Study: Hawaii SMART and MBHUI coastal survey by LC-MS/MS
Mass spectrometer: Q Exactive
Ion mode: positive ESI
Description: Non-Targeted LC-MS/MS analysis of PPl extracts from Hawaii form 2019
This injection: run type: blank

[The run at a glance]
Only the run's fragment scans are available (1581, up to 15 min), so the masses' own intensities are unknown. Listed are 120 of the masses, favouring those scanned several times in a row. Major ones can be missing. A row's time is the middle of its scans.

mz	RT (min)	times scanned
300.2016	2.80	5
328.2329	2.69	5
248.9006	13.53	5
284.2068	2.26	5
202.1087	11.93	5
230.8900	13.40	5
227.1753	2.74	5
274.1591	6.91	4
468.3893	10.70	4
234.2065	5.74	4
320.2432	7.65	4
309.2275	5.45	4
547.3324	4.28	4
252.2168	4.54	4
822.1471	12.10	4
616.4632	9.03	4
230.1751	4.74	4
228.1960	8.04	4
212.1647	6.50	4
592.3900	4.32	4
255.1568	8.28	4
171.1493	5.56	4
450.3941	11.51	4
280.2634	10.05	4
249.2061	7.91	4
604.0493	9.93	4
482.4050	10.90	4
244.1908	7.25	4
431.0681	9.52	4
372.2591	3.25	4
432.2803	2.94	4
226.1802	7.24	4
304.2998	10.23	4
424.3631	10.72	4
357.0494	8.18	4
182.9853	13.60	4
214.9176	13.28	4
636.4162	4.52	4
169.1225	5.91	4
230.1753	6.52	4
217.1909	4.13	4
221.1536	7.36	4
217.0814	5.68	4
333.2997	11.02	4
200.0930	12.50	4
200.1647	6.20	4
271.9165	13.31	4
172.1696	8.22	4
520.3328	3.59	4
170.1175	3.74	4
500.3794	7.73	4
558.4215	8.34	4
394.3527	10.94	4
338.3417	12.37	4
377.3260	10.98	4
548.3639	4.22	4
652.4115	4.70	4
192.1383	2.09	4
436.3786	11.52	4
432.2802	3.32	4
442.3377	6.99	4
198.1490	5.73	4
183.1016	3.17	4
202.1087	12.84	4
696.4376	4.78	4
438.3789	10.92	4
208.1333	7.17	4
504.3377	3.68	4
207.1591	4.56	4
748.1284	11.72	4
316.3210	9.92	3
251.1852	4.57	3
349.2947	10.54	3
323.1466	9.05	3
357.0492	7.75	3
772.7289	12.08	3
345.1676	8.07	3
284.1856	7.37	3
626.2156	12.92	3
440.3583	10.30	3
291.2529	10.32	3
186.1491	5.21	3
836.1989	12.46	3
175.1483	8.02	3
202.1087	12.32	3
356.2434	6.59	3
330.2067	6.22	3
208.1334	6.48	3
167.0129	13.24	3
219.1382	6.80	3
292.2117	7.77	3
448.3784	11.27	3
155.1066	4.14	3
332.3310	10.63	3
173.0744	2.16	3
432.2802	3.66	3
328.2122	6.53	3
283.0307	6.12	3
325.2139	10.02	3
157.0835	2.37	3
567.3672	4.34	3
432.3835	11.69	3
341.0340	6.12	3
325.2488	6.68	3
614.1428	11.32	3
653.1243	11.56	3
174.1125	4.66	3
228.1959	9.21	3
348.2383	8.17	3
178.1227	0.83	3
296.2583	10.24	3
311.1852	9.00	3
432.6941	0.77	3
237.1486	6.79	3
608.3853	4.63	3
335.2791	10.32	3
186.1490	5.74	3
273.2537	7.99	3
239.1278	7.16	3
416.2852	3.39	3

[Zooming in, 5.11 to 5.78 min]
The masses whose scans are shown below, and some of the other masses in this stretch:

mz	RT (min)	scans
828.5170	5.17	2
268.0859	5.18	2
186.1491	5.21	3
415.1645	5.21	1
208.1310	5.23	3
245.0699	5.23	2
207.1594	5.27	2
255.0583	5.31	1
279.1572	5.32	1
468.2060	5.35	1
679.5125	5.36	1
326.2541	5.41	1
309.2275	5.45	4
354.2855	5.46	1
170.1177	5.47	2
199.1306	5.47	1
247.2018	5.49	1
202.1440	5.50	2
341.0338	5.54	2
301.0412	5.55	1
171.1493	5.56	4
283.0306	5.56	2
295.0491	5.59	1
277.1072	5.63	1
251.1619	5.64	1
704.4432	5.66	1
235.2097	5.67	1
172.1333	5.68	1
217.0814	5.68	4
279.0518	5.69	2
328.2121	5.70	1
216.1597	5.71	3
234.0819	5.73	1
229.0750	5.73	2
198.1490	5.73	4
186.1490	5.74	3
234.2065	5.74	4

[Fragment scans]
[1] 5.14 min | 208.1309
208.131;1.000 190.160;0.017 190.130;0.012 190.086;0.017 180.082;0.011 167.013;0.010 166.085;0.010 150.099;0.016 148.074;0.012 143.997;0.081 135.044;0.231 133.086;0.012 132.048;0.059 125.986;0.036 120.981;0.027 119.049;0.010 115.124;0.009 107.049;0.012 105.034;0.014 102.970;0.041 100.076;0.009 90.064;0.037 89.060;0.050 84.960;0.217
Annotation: Composition C10H19NNaO2+; not identified further. This ion alone may not settle the call.

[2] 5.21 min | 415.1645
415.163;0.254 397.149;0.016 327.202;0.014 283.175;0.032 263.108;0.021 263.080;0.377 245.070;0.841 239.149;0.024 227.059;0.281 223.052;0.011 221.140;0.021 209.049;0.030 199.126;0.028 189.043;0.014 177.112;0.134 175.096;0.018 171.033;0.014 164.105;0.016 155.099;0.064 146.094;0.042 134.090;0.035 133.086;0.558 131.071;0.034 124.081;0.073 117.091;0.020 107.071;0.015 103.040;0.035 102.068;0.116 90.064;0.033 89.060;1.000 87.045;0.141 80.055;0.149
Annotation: By mass alone: 133.086 C6H13O3+, 89.060 C4H9O2+, 87.045 C4H7O2+. Possible markers: 133.086 (polyethylene glycol unit), 89.060 (polyethylene glycol unit). No confident formula. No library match.

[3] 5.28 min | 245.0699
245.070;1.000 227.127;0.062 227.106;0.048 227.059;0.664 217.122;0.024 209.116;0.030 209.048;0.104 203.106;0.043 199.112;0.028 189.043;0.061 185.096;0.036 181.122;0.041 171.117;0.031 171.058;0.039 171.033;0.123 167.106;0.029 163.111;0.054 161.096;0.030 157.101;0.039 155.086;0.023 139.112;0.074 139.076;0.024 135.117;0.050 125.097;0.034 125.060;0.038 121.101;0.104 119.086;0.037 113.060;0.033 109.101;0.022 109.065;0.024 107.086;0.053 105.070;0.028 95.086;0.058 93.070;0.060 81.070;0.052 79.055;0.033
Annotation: Precursor loses H2O to 227.059. By mass alone: 125.097 C8H13O+, 125.060 C7H9O2+, 107.086 C8H11+, 95.086 C7H11+, 93.070 C7H9+, 81.070 C6H9+. No confident formula. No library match.

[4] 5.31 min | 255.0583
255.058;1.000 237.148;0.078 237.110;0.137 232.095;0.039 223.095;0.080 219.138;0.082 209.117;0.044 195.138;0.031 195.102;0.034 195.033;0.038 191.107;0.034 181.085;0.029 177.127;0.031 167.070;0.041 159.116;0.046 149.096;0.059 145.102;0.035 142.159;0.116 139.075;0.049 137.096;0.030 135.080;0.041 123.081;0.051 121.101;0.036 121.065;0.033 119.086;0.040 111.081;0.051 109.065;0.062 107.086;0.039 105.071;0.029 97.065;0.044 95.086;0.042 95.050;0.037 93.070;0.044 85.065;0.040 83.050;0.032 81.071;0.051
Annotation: No confident formula. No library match.

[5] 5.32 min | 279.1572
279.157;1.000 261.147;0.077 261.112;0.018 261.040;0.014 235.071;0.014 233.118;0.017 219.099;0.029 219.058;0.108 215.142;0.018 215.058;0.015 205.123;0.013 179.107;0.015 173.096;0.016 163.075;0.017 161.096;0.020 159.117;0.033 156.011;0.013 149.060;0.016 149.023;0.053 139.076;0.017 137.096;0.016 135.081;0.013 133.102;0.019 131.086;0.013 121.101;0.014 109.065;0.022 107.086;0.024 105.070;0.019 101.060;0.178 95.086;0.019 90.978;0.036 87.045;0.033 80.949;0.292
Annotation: Precursor loses H2O to 261.147. By mass alone: 137.096 C9H13O+, 109.065 C7H9O+, 107.086 C8H11+, 101.060 C5H9O2+, 95.086 C7H11+, 87.045 C4H7O2+. No confident formula. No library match.

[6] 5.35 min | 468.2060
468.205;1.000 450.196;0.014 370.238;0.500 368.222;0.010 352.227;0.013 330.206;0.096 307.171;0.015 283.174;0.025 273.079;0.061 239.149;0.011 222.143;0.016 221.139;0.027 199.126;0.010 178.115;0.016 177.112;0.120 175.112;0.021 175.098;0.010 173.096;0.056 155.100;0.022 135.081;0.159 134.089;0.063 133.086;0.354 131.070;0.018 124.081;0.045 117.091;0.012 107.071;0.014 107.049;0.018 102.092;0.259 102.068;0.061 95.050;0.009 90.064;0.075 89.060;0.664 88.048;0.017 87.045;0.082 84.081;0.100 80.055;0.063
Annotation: By mass alone: 135.081 C9H11O+, 133.086 C6H13O3+, 102.092 C5H12NO+, 89.060 C4H9O2+, 87.045 C4H7O2+, 84.081 C5H10N+. Possible markers: 133.086 (polyethylene glycol unit), 89.060 (polyethylene glycol unit), 84.081 (lysine or pipecolate immonium). Ranked ion formulas (unconfirmed): C23H34NO7S+, score 0.42. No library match.

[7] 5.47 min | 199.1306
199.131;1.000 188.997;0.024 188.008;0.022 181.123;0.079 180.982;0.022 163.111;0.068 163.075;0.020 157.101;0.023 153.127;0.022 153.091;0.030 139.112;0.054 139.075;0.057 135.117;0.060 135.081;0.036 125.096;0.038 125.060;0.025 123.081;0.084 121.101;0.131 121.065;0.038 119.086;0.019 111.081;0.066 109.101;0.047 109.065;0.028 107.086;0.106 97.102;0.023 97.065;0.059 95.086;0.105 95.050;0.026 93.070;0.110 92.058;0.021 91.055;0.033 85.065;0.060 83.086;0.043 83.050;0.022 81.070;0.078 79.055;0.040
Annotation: By mass alone: 125.096 C8H13O+, 125.060 C7H9O2+, 123.081 C8H11O+. Ranked ion formulas (unconfirmed): C9H20NaO3+, score 0.23. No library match.

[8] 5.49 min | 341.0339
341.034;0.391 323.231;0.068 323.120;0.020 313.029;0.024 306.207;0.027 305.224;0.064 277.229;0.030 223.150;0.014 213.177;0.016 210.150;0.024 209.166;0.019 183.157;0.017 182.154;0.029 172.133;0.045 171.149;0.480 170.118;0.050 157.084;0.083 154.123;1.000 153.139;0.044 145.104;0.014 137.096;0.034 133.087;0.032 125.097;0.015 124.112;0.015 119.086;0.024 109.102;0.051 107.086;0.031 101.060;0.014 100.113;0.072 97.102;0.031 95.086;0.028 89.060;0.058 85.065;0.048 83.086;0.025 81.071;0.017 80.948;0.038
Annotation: By mass alone: 109.102 C8H13+, 100.113 C6H14N+, 89.060 C4H9O2+. No confident formula. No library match.

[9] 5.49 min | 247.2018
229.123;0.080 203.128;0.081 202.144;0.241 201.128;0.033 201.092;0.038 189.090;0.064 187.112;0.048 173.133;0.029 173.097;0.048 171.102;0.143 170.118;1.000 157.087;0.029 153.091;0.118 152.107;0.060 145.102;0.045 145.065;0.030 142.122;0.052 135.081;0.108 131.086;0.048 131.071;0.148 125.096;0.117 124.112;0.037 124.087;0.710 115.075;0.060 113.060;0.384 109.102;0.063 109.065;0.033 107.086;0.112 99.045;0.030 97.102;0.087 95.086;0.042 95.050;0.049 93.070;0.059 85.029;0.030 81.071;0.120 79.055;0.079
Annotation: Precursor loses C2H7N to 202.144. By mass alone: 131.071 C6H11O3+, 125.096 C8H13O+, 97.102 C7H13+. No confident formula. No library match.

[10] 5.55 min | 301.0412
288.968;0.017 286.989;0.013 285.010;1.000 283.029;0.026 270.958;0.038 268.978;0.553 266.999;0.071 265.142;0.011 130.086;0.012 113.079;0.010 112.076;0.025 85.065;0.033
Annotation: Reads as siloxane background ion.

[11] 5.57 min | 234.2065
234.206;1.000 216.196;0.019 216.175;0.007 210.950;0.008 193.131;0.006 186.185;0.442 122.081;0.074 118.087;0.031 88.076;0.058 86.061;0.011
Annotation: Tentatively N,N-bis(2-hydroxyethyl)octan-1-amine oxide, CCCCCCCC[N+]([O-])(CCO)CCO (C12H27NO3, [M+H]+).
Possible structures for C12H27NO3 [M+H]+ (probability): N,N-bis(2-hydroxyethyl)octan-1-amine oxide, CCCCCCCC[N+]([O-])(CCO)CCO, p=0.53; CCCCC(CC)C[N+]([O-])(CCO)CCO (in silico), p=0.04; something else, p=0.43
Assigned peaks: m/z 88.076 C4H10NO+; m/z 118.087 C5H12NO2+; m/z 122.081 C4H12NO3+; m/z 186.185 C11H24NO+ (loss of CH4O2); m/z 216.196 C12H26NO2+ (loss of H2O); m/z 234.206 C12H28NO3+ (precursor)

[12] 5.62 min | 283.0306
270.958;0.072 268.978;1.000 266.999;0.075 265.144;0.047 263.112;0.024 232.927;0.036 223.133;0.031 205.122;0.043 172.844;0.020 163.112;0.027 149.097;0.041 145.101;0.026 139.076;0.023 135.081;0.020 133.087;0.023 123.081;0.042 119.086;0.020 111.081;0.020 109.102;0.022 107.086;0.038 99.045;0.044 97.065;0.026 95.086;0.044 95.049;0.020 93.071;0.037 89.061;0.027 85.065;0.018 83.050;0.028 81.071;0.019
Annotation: Reads as inorganic or metal-containing ion. This scan alone may not settle the call.

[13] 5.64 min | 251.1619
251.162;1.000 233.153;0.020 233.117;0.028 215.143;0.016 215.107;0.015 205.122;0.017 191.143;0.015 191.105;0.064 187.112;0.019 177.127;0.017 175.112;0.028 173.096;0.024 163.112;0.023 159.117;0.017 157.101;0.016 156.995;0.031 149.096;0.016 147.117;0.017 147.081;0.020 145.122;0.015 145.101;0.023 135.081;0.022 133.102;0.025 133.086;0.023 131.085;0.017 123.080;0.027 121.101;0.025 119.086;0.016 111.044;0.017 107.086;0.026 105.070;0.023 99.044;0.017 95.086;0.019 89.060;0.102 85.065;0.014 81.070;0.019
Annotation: C13H24NaO3+; most likely C13H24O3 as [M+Na]+. No structure assigned.
Assigned peaks: m/z 81.070 C6H9+; m/z 85.065 C5H9O+; m/z 95.086 C7H11+; m/z 99.044 C5H7O2+; m/z 105.070 C8H9+; m/z 107.086 C8H11+; m/z 111.044 C6H7O2+; m/z 119.086 C9H11+; m/z 121.101 C9H13+; m/z 123.080 C8H11O+; m/z 131.085 C10H11+; m/z 133.102 C10H13+; m/z 135.081 C9H11O+; m/z 145.101 C11H13+; m/z 145.122 C8H17O2+; m/z 147.117 C11H15+; m/z 149.096 C10H13O+; m/z 159.117 C12H15+; m/z 163.112 C11H15O+; m/z 177.127 C12H17O+; m/z 191.105 C10H16NaO2+ (loss of C3H8O); m/z 233.153 C13H22NaO2+ (loss of H2O); m/z 251.162 C13H24NaO3+ (precursor)

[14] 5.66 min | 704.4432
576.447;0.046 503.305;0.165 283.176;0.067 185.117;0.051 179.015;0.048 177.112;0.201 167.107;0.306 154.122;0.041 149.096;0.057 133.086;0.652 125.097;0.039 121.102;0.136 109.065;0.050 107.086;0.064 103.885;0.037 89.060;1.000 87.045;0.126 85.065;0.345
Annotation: By mass alone: 149.096 C10H13O+, 133.086 C6H13O3+, 121.102 C9H13+, 107.086 C8H11+, 89.060 C4H9O2+, 87.045 C4H7O2+, 85.065 C5H9O+. Possible markers: 133.086 (polyethylene glycol unit), 89.060 (polyethylene glycol unit). No confident formula. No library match.

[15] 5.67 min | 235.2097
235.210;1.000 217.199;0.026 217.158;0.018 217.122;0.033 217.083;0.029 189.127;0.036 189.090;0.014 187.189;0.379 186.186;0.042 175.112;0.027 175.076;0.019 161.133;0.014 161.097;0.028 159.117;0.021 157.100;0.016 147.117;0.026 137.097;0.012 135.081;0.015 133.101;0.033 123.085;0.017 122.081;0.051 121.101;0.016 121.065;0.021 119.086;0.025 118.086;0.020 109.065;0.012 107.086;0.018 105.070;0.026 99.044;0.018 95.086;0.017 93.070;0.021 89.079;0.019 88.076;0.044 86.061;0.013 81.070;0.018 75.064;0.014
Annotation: Composition C12H28NO3+; not identified further. The selected precursor is its M+1 isotope peak.

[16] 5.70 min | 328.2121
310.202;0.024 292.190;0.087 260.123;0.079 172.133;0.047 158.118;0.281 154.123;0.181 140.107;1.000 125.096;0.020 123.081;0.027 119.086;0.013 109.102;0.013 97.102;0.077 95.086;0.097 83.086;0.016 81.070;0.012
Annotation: Composition C17H30NO5+; not identified further.
Assigned peaks: m/z 95.086 C7H11+; m/z 97.102 C7H13+; m/z 140.107 C8H14NO+; m/z 154.123 C9H16NO+; m/z 158.118 C8H16NO2+; m/z 172.133 C9H18NO2+

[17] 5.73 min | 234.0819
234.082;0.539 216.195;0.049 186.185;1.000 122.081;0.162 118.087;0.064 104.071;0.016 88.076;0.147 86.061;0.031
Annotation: By mass alone: 88.076 C4H10NO+. No confident formula. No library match.

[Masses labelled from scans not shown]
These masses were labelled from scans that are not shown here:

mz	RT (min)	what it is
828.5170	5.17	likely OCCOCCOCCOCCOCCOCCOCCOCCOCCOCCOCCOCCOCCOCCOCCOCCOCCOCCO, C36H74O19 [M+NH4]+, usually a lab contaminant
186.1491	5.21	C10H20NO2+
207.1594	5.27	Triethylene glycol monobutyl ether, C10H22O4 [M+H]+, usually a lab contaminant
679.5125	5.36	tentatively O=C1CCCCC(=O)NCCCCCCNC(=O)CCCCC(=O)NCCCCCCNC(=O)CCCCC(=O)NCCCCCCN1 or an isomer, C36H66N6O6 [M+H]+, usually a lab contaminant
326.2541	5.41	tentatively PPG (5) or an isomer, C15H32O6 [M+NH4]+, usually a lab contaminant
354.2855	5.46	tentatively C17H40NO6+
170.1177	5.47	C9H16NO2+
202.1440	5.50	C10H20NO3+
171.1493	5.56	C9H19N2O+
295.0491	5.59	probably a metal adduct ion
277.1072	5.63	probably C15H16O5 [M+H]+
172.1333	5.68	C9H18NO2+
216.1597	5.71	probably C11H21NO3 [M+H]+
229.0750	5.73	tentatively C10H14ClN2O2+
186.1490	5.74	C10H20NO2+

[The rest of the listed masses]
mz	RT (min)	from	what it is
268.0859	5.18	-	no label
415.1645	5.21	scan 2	no label
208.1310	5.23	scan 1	probably C10H19NNaO2+
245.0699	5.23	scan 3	no label
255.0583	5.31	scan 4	no label
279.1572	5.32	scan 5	no label
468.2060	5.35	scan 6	no label
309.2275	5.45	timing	probably [M+H]+ of the molecule that gives 326.2541 (tentatively PPG (5) or an isomer), usually a lab contaminant
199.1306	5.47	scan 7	no label
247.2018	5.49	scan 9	no label
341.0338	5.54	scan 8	no label
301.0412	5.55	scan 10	probably a siloxane background ion
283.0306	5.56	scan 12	probably an inorganic or metal-containing ion
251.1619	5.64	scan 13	probably C13H24O3 [M+Na]+
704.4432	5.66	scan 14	no label
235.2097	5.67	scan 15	perhaps an isotope peak of C12H28NO3+
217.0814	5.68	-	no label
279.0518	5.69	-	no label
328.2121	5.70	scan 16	C17H30NO5+
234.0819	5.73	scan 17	no label
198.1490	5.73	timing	probably [M+H-H2O]+ of the molecule that gives 216.1597 (C11H21NO3)
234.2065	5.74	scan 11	tentatively N,N-bis(2-hydroxyethyl)octan-1-amine oxide, C12H27NO3 [M+H]+, usually a lab contaminant

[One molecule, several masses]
- At 5.41 min, 2 masses probably come from one molecule, tentatively PPG (5) or an isomer (C15H32O6), usually a lab contaminant: 326.2541 [M+NH4]+ and 309.2275 [M+H]+.
- At 5.71 min, 2 masses probably come from one molecule, C11H21NO3: 216.1597 [M+H]+ and 198.1490 [M+H-H2O]+.